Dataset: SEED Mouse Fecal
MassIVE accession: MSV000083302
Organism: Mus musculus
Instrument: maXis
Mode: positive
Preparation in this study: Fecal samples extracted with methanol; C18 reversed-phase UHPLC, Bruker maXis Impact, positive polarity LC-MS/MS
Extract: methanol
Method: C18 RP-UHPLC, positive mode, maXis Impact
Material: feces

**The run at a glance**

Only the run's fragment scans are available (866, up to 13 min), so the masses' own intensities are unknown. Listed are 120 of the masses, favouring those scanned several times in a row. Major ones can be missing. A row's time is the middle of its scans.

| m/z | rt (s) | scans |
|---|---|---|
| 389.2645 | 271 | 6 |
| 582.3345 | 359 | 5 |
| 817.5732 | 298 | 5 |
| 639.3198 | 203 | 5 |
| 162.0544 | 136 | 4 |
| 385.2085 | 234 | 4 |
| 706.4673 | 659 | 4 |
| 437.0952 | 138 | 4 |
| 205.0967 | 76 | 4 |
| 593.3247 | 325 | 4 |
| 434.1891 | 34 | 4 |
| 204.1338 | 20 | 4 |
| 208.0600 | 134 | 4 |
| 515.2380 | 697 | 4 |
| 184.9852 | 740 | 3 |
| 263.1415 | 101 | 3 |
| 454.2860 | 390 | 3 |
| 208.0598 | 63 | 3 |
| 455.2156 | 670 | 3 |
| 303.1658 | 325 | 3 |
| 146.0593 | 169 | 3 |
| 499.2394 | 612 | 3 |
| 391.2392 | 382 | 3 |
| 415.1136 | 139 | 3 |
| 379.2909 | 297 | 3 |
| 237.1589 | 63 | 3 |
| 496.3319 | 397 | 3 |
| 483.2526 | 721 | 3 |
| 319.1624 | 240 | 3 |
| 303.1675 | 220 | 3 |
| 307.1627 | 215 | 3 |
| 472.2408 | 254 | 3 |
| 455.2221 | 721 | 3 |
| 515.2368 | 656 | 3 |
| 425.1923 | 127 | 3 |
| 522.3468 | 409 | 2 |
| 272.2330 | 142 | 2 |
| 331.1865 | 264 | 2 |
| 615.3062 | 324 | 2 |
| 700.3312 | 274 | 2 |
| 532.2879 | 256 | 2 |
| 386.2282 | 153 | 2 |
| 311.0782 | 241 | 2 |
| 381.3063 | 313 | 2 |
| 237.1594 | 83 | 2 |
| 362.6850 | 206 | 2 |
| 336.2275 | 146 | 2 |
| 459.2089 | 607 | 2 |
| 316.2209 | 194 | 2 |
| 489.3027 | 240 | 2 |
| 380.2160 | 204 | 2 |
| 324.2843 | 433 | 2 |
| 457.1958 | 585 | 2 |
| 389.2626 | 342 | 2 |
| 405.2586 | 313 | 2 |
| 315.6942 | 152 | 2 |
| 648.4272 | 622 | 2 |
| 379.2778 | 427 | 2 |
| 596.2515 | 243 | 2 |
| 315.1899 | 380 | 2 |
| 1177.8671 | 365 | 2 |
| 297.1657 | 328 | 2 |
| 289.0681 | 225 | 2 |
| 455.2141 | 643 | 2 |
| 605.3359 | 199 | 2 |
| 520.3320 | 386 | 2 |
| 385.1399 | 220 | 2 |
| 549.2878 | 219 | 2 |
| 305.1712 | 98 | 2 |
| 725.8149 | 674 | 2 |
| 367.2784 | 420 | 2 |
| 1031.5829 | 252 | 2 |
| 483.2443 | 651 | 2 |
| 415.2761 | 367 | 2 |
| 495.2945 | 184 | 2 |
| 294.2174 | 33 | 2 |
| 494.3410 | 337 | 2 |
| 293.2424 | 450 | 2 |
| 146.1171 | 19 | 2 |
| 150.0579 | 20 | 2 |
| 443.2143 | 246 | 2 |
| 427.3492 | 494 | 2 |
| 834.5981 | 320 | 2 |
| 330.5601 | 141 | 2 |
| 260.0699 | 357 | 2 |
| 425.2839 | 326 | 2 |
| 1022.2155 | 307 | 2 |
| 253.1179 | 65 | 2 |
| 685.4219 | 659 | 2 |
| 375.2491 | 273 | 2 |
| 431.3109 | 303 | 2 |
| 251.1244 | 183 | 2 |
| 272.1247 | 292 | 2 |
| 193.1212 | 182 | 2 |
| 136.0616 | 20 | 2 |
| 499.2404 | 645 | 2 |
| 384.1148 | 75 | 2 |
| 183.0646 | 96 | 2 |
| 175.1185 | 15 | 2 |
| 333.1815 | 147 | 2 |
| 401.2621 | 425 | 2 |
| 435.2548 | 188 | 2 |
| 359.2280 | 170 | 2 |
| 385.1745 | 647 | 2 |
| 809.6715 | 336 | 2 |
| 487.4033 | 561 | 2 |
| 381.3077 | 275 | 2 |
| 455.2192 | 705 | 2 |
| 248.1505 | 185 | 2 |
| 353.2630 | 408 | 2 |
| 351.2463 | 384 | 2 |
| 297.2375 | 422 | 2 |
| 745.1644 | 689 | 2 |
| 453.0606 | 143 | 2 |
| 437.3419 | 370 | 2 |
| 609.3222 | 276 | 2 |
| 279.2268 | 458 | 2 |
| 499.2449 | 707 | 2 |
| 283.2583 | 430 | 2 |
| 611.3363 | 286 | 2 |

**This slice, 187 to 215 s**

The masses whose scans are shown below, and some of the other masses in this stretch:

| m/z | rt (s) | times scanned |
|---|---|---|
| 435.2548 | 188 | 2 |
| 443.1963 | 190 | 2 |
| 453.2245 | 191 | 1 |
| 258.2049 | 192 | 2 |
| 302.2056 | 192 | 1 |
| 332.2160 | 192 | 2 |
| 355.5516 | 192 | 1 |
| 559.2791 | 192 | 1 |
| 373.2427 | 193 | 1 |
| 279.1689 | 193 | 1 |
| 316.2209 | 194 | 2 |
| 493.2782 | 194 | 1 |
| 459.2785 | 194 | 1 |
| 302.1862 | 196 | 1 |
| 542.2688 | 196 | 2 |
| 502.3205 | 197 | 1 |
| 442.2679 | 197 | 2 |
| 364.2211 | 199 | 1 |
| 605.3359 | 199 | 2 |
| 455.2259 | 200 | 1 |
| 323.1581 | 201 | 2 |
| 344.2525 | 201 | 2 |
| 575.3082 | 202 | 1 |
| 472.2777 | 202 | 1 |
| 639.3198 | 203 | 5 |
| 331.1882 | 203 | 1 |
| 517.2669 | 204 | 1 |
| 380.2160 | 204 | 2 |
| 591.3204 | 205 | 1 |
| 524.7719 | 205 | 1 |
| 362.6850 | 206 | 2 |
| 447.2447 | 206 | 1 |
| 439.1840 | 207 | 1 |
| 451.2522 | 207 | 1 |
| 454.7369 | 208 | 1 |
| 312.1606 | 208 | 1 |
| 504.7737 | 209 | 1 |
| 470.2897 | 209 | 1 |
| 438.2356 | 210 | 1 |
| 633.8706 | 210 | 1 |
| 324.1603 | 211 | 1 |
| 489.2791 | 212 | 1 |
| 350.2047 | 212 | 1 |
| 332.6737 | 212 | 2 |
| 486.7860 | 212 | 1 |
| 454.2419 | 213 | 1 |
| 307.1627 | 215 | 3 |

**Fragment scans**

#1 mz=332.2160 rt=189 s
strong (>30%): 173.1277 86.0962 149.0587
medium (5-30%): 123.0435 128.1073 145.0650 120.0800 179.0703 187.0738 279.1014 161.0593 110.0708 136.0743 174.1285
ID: Tentatively Ser-Ile-Ile, CCC(C)C(NC(=O)C(NC(=O)C(N)CO)C(C)CC)C(=O)O or a related isomer (C15H29N3O5, [M+H]+). Likely class: Carboxylic acids and derivatives.
Peak assignments: m/z 86.0962 C5H12N+; m/z 110.0708 C5H8N3+; m/z 120.0800 C8H10N+; m/z 123.0435 C7H7O2+; m/z 128.1073 C7H14NO+; m/z 136.0743 C8H10NO+; m/z 145.0650 C10H9O+; m/z 149.0587 C9H9O2+; m/z 161.0593 C10H9O2+; m/z 173.1277 C8H17N2O2+; m/z 179.0703 C10H11O3+
Possible structures for C15H29N3O5 [M+H]+ (probability): Ser-Ile-Ile, CCC(C)C(NC(=O)C(NC(=O)C(N)CO)C(C)CC)C(=O)O 0.08; Ser-Leu-Leu, CC(C)CC(NC(=O)C(CC(C)C)NC(=O)C(N)CO)C(=O)O 0.04; Ser-Ile-Leu, CCC(C)C(NC(=O)C(N)CO)C(=O)NC(CC(C)C)C(=O)O 0.03; other 0.85

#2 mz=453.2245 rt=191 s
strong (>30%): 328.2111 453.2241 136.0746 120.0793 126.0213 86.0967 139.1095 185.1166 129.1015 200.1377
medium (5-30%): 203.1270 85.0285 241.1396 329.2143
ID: Fragments with one fitting formula: 86.0967 C5H12N+, 85.0285 C4H5O2+. Commonly read as 86.0967 (leucine or isoleucine immonium), though other structures fit.

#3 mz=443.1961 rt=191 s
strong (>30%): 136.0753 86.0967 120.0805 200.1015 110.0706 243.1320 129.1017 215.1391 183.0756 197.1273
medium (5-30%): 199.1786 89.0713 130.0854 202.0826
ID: Fragments with one fitting formula: 89.0713 C3H9N2O+, 86.0967 C5H12N+. Commonly read as 86.0967 (leucine or isoleucine immonium), though other structures fit.

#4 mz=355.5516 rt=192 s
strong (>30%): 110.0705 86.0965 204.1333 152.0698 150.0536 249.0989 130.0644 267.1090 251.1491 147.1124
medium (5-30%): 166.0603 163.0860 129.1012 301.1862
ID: Fragments with one fitting formula: 86.0965 C5H12N+. Commonly read as 86.0965 (leucine or isoleucine immonium), though other structures fit.

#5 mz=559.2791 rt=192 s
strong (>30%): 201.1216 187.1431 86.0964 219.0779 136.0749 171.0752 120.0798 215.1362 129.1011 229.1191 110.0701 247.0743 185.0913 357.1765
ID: Fragments with one fitting formula: 86.0964 C5H12N+. Commonly read as 86.0964 (leucine or isoleucine immonium), though other structures fit.

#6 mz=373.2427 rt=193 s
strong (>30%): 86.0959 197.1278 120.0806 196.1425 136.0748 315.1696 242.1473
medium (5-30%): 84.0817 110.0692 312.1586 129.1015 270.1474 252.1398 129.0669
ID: C17H33N4O5+; most likely C17H32N4O5 as [M+H]+. No structure assigned. A better scan would help confirm this.
Peak assignments: m/z 84.0817 C5H10N+; m/z 86.0959 C5H12N+; m/z 110.0692 C5H8N3+; m/z 120.0806 C8H10N+; m/z 129.0669 C5H9N2O2+; m/z 129.1015 C6H13N2O+; m/z 136.0748 C8H10NO+; m/z 196.1425 C10H18N3O+; m/z 197.1278 C10H17N2O2+; m/z 242.1473 C11H20N3O3+

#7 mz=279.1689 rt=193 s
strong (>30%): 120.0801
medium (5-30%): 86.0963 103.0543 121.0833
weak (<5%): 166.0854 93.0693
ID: Ion formula probably C15H23N2O3+. A better scan would help confirm this.
Peak assignments: m/z 86.0963 C5H12N+; m/z 103.0543 C8H7+; m/z 120.0801 C8H10N+; m/z 166.0854 C9H12NO2+

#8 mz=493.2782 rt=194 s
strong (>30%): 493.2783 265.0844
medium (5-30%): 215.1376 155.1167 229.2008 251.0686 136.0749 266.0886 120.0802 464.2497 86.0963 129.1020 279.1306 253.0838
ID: C28H37N4O4+; most likely C28H36N4O4 as [M+H]+. No structure assigned.
Peak assignments: m/z 86.0963 C5H12N+; m/z 120.0802 C8H10N+; m/z 129.1020 C6H13N2O+; m/z 136.0749 C8H10NO+; m/z 155.1167 C8H15N2O+; m/z 215.1376 C10H19N2O3+; m/z 229.2008 C11H25N4O+; m/z 251.0686 C16H11O3+; m/z 253.0838 C16H13O3+; m/z 265.0844 C17H13O3+; m/z 279.1306 C14H19N2O4+; m/z 464.2497 C27H34N3O4+ (CH3N lost); m/z 493.2783 C28H37N4O4+ (precursor)
Possible structures for C28H36N4O4 [M+H]+ (probability): O=C1C2c3cc(ccc3OC2c2ccc(O)cc2)C2CC(O)=NCCCN1CCCCNCCCN2 0.27; O=C1CC2NCCCNCCCCN(CCCN1)C(=O)C=Cc1ccc(O)c(c1)Oc1ccc2cc1 0.15; O=C1CC2NCCCNCCCCN(CCCN1)C(=O)C1c3c(cccc32)OC1c1ccc(O)cc1 0.14; other 0.44

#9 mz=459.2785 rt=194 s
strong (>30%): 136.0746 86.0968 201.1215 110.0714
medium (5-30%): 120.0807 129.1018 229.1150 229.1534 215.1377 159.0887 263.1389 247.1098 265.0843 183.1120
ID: C21H39N4O7+; most likely C21H38N4O7 as [M+H]+. No structure assigned.
Peak assignments: m/z 86.0968 C5H12N+; m/z 110.0714 C5H8N3+; m/z 120.0807 C8H10N+; m/z 129.1018 C6H13N2O+; m/z 136.0746 C8H10NO+; m/z 183.1120 C9H15N2O2+; m/z 201.1215 C9H17N2O3+; m/z 215.1377 C10H19N2O3+; m/z 229.1534 C11H21N2O3+; m/z 247.1098 C18H15O+

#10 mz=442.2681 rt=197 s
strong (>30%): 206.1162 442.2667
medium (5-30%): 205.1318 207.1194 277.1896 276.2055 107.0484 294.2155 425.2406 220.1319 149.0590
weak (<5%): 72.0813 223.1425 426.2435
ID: C25H36N3O4+; most likely C25H35N3O4 as [M+H]+. No structure assigned. Likely class: Phenols.
Peak assignments: m/z 72.0813 C4H10N+; m/z 107.0484 C7H7O+; m/z 149.0590 C9H9O2+; m/z 205.1318 C12H17N2O+; m/z 206.1162 C12H16NO2+; m/z 220.1319 C13H18NO2+; m/z 223.1425 C12H19N2O2+; m/z 276.2055 C16H26N3O+; m/z 277.1896 C16H25N2O2+; m/z 294.2155 C16H28N3O2+; m/z 425.2406 C25H33N2O4+ (NH3 lost); m/z 442.2667 C25H36N3O4+ (precursor)
Possible structures for C25H35N3O4 [M+H]+ (probability): NCCCCN(CCCNC(=O)CCc1ccc(O)cc1)C(=O)CCc1ccc(O)cc1 (in silico) 0.11; O=C(CCc1ccc(O)cc1)NCCCCNCCCNC(=O)CCc1ccc(O)cc1 (in silico) 0.05; other 0.84

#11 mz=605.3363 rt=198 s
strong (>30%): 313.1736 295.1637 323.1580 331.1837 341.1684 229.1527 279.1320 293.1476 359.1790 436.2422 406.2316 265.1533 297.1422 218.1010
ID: C27H49N4O11+; most likely C27H48N4O11 as [M+H]+. No structure assigned. A better scan would help confirm this.
Peak assignments: m/z 218.1010 C9H16NO5+; m/z 229.1527 C11H21N2O3+; m/z 265.1533 C14H21N2O3+; m/z 279.1320 C14H19N2O4+; m/z 295.1637 C15H23N2O4+

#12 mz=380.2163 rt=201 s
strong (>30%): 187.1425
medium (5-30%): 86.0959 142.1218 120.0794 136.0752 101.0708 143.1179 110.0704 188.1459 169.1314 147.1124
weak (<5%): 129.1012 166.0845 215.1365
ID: Tentatively Thr-Ile-Phe, CCC(C)C(NC(=O)C(N)C(C)O)C(=O)NC(Cc1ccccc1)C(=O)O or a related isomer (C19H29N3O5, [M+H]+). Likely class: Polypeptides.
Peak assignments: m/z 86.0959 C5H12N+; m/z 101.0708 C4H9N2O+; m/z 110.0704 C5H8N3+; m/z 120.0794 C8H10N+; m/z 129.1012 C6H13N2O+; m/z 136.0752 C8H10NO+; m/z 142.1218 C8H16NO+; m/z 143.1179 C7H15N2O+; m/z 147.1124 C6H15N2O2+; m/z 166.0845 C9H12NO2+; m/z 169.1314 C9H17N2O+; m/z 187.1425 C9H19N2O2+; m/z 215.1365 C10H19N2O3+
Possible structures for C19H29N3O5 [M+H]+ (probability): Thr-Ile-Phe, CCC(C)C(NC(=O)C(N)C(C)O)C(=O)NC(Cc1ccccc1)C(=O)O 0.08; Ile-Thr-Phe, CCC(C)C(N)C(=O)NC(C(=O)NC(Cc1ccccc1)C(=O)O)C(C)O 0.05; Leu-Thr-Phe, CC(C)CC(N)C(=O)NC(C(=O)NC(Cc1ccccc1)C(=O)O)C(C)O 0.04; Thr-Leu-Phe, CC(C)CC(NC(=O)C(N)C(C)O)C(=O)NC(Cc1ccccc1)C(=O)O 0.04; other 0.79

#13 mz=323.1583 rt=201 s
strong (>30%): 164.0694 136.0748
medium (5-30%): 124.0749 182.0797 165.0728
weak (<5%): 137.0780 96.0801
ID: Ion formula probably C16H23N2O5+.
Peak assignments: m/z 124.0749 C7H10NO+; m/z 136.0748 C8H10NO+; m/z 164.0694 C9H10NO2+; m/z 182.0797 C9H12NO3+

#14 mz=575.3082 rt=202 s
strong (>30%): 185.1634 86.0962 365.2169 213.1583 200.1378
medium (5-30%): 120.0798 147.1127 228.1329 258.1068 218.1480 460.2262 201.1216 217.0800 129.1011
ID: Fragments with one fitting formula: 86.0962 C5H12N+. Commonly read as 86.0962 (leucine or isoleucine immonium), though other structures fit.

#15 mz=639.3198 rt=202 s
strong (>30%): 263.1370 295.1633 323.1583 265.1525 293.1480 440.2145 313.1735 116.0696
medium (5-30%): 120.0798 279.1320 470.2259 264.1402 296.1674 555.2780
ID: Ion formula probably C30H47N4O11+.
Peak assignments: m/z 116.0696 C5H10NO2+; m/z 120.0798 C8H10N+; m/z 263.1370 C14H19N2O3+; m/z 279.1320 C14H19N2O4+; m/z 293.1480 C15H21N2O4+
Possible structures for C30H46N4O11 [M+H]+ (probability): CC(C)CC(NC(=O)C(NCC(=O)C(O)C(O)C(O)CO)C(C)O)C(=O)NC(Cc1ccccc1)C(=O)N1CCCC1C(=O)O (in silico) 0.14; other 0.86

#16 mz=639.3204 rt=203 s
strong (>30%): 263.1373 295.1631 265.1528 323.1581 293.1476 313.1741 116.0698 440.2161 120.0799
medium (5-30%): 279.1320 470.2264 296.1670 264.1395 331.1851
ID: Ion formula probably C30H47N4O11+.
Peak assignments: m/z 116.0698 C5H10NO2+; m/z 120.0799 C8H10N+; m/z 263.1373 C14H19N2O3+; m/z 265.1528 C14H21N2O3+; m/z 279.1320 C14H19N2O4+; m/z 293.1476 C15H21N2O4+; m/z 313.1741 C15H25N2O5+
Possible structures for C30H46N4O11 [M+H]+ (probability): CC(C)CC(NC(=O)C(NCC(=O)C(O)C(O)C(O)CO)C(C)O)C(=O)NC(Cc1ccccc1)C(=O)N1CCCC1C(=O)O (in silico) 0.14; other 0.86

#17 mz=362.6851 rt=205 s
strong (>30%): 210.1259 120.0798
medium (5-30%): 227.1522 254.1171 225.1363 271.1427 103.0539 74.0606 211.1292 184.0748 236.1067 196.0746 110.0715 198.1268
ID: Fragments with one fitting formula: 74.0606 C3H8NO+.

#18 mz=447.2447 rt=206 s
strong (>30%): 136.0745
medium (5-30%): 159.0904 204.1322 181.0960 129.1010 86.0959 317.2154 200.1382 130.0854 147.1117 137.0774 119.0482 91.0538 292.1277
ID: Fragments with one fitting formula: 86.0959 C5H12N+.

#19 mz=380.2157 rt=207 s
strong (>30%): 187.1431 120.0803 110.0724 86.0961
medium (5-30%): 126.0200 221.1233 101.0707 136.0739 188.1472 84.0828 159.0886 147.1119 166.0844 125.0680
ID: Ion formula probably C19H30N3O5+.
Peak assignments: m/z 86.0961 C5H12N+; m/z 101.0707 C4H9N2O+; m/z 120.0803 C8H10N+; m/z 136.0739 C8H10NO+; m/z 147.1119 C6H15N2O2+; m/z 166.0844 C9H12NO2+; m/z 187.1431 C9H19N2O2+
Possible structures for C19H29N3O5 [M+H]+ (probability): Thr-Leu-Phe, CC(C)CC(NC(=O)C(N)C(C)O)C(=O)NC(Cc1ccccc1)C(=O)O 0.23; Leu-Thr-Phe, CC(C)CC(N)C(=O)NC(C(=O)NC(Cc1ccccc1)C(=O)O)C(C)O 0.07; Thr-Ile-Phe, CCC(C)C(NC(=O)C(N)C(C)O)C(=O)NC(Cc1ccccc1)C(=O)O 0.04; other 0.66

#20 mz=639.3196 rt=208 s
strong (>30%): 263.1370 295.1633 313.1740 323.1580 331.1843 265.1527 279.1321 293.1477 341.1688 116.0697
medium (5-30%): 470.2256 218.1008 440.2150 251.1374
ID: Ion formula probably C30H47N4O11+.
Peak assignments: m/z 116.0697 C5H10NO2+; m/z 218.1008 C9H16NO5+; m/z 251.1374 C13H19N2O3+; m/z 263.1370 C14H19N2O3+; m/z 265.1527 C14H21N2O3+; m/z 279.1321 C14H19N2O4+; m/z 293.1477 C15H21N2O4+; m/z 295.1633 C15H23N2O4+
Possible structures for C30H46N4O11 [M+H]+ (probability): CC(C)CC(NC(=O)C(NCC(=O)C(O)C(O)C(O)CO)C(C)O)C(=O)NC(Cc1ccccc1)C(=O)N1CCCC1C(=O)O (in silico) 0.14; other 0.86

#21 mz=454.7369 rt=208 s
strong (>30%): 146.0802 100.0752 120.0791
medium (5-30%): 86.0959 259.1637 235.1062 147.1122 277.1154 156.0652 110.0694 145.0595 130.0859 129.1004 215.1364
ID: Fragments with one fitting formula: 146.0802 C6H12NO3+, 86.0959 C5H12N+.

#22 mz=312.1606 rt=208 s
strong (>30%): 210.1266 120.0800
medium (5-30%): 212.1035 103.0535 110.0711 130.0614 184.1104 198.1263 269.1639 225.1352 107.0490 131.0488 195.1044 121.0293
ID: Ranked ion formulas (unconfirmed): C16H26NO3S+, score 0.56; C19H22NO3+, score 0.24. Top candidate: [M+H]+ of C16H25NO3S. If C16H26NO3S+: fragments: 212.1035 C14H14NO+, 210.1266 C15H16N+, 198.1263 C14H16N+, 195.1044 C8H19O3S+, 184.1104 C13H14N+, 131.0488 C9H7O+, 120.0800 C8H10N+, 107.0490 C7H7O+, 103.0535 C8H7+.

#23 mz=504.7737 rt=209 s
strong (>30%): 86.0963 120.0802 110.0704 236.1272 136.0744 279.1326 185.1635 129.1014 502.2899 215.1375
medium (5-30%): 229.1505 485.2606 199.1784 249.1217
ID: Fragments with one fitting formula: 86.0963 C5H12N+. Commonly read as 86.0963 (leucine or isoleucine immonium), though other structures fit.

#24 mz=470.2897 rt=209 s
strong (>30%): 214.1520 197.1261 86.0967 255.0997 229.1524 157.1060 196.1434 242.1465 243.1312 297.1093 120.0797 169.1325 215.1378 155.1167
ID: C22H40N5O6+; most likely C22H39N5O6 as [M+H]+. No structure assigned. A better scan would help confirm this.
Peak assignments: m/z 86.0967 C5H12N+; m/z 120.0797 C8H10N+; m/z 155.1167 C8H15N2O+; m/z 157.1060 C6H13N4O+; m/z 169.1325 C9H17N2O+; m/z 196.1434 C10H18N3O+; m/z 214.1520 C10H20N3O2+; m/z 215.1378 C10H19N2O3+; m/z 229.1524 C11H21N2O3+; m/z 255.0997 C16H15O3+; m/z 297.1093 C13H17N2O6+

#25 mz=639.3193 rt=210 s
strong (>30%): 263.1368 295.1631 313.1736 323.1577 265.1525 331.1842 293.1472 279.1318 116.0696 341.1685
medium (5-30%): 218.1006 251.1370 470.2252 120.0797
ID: Ion formula probably C30H47N4O11+.
Peak assignments: m/z 116.0696 C5H10NO2+; m/z 120.0797 C8H10N+; m/z 218.1006 C9H16NO5+; m/z 251.1370 C13H19N2O3+
Possible structures for C30H46N4O11 [M+H]+ (probability): CC(C)CC(NC(=O)C(NCC(=O)C(O)C(O)C(O)CO)C(C)O)C(=O)NC(Cc1ccccc1)C(=O)N1CCCC1C(=O)O (in silico) 0.14; other 0.86

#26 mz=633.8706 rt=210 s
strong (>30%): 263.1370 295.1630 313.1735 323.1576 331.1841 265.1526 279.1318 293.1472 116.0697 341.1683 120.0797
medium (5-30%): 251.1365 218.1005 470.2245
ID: Fragments with one fitting formula: 116.0697 C5H10NO2+.

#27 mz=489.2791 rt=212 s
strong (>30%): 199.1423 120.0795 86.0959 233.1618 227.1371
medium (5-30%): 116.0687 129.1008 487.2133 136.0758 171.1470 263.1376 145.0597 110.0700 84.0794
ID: Fragments with one fitting formula: 116.0687 C5H10NO2+, 86.0959 C5H12N+, 84.0794 C5H10N+. Commonly read as 86.0959 (leucine or isoleucine immonium), 84.0794 (lysine or pipecolate immonium), though other structures fit.

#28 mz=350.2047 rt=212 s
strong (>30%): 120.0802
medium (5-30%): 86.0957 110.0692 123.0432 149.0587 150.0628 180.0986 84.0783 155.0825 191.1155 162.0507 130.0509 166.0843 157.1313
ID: C18H28N3O4+; most likely C18H27N3O4 as [M+H]+. No structure assigned. Likely class: Polypeptides.
Peak assignments: m/z 86.0957 C5H12N+; m/z 110.0692 C5H8N3+; m/z 120.0802 C8H10N+; m/z 123.0432 C7H7O2+; m/z 130.0509 C5H8NO3+; m/z 149.0587 C9H9O2+; m/z 155.0825 C7H11N2O2+; m/z 157.1313 C8H17N2O+; m/z 162.0507 C4H8N3O4+; m/z 166.0843 C9H12NO2+; m/z 180.0986 C5H14N3O4+; m/z 191.1155 C11H15N2O+
Possible structures for C18H27N3O4 [M+H]+ (probability): Ala-Phe-Leu, CC(C)CC(NC(=O)C(Cc1ccccc1)NC(=O)C(C)N)C(=O)O 0.10; Leu-Ala-Phe, CC(C)CC(N)C(=O)NC(C)C(=O)NC(Cc1ccccc1)C(=O)O 0.06; Ala-Phe-Ile, CCC(C)C(NC(=O)C(Cc1ccccc1)NC(=O)C(C)N)C(=O)O 0.04; other 0.80

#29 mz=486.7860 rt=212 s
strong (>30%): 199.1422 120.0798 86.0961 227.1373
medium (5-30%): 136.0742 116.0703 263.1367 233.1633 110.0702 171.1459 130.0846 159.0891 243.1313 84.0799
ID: Fragments with one fitting formula: 116.0703 C5H10NO2+, 86.0961 C5H12N+, 84.0799 C5H10N+. Commonly read as 86.0961 (leucine or isoleucine immonium), though other structures fit.

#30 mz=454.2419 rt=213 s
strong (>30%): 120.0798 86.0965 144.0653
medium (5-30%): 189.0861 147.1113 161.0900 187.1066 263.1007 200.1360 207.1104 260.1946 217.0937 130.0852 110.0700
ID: Fragments with one fitting formula: 86.0965 C5H12N+. Commonly read as 86.0965 (leucine or isoleucine immonium), though other structures fit.

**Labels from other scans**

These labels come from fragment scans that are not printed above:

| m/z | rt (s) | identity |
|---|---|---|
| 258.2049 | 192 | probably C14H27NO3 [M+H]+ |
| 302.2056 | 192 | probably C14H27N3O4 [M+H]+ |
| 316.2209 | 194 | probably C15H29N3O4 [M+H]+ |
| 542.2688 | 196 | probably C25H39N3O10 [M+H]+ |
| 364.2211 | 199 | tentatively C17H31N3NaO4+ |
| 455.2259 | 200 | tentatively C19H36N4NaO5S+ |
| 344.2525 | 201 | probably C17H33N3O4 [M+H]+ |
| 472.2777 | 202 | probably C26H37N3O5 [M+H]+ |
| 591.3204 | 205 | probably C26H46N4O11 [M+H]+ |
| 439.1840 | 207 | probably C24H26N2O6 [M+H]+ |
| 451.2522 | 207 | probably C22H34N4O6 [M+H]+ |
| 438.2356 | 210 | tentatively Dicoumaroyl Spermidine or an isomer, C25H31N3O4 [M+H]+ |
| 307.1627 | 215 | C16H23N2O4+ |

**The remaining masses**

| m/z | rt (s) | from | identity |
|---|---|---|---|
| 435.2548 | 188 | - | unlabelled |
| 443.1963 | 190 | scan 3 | unlabelled |
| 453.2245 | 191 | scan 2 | unlabelled |
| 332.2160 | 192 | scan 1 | tentatively Ser-Ile-Ile or an isomer, C15H29N3O5 [M+H]+ |
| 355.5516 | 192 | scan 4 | unlabelled |
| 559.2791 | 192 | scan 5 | unlabelled |
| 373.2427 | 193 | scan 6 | probably C17H32N4O5 [M+H]+ |
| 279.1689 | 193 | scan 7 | tentatively C15H23N2O3+ |
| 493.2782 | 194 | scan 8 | probably C28H36N4O4 [M+H]+ |
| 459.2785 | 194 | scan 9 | probably C21H38N4O7 [M+H]+ |
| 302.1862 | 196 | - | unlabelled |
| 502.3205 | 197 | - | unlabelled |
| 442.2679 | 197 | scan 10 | probably C25H35N3O4 [M+H]+ |
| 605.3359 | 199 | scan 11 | probably C27H48N4O11 [M+H]+ |
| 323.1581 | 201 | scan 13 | tentatively C16H23N2O5+ |
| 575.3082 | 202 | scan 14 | unlabelled |
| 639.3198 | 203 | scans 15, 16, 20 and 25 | tentatively C30H47N4O11+ |
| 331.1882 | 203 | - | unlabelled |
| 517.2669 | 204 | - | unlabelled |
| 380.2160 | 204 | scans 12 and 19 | tentatively Thr-Ile-Phe or an isomer, C19H29N3O5 [M+H]+ |
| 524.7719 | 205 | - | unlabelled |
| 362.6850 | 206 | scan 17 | unlabelled |
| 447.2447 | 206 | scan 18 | unlabelled |
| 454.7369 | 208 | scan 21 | unlabelled |
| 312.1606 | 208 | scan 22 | unlabelled |
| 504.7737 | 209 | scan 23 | unlabelled |
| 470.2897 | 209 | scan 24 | probably C22H39N5O6 [M+H]+ |
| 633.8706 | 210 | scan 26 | unlabelled |
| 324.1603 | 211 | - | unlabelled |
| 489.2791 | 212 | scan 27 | unlabelled |
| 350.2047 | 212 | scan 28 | probably C18H27N3O4 [M+H]+ |
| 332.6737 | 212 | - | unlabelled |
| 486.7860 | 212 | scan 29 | unlabelled |
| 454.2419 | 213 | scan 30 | unlabelled |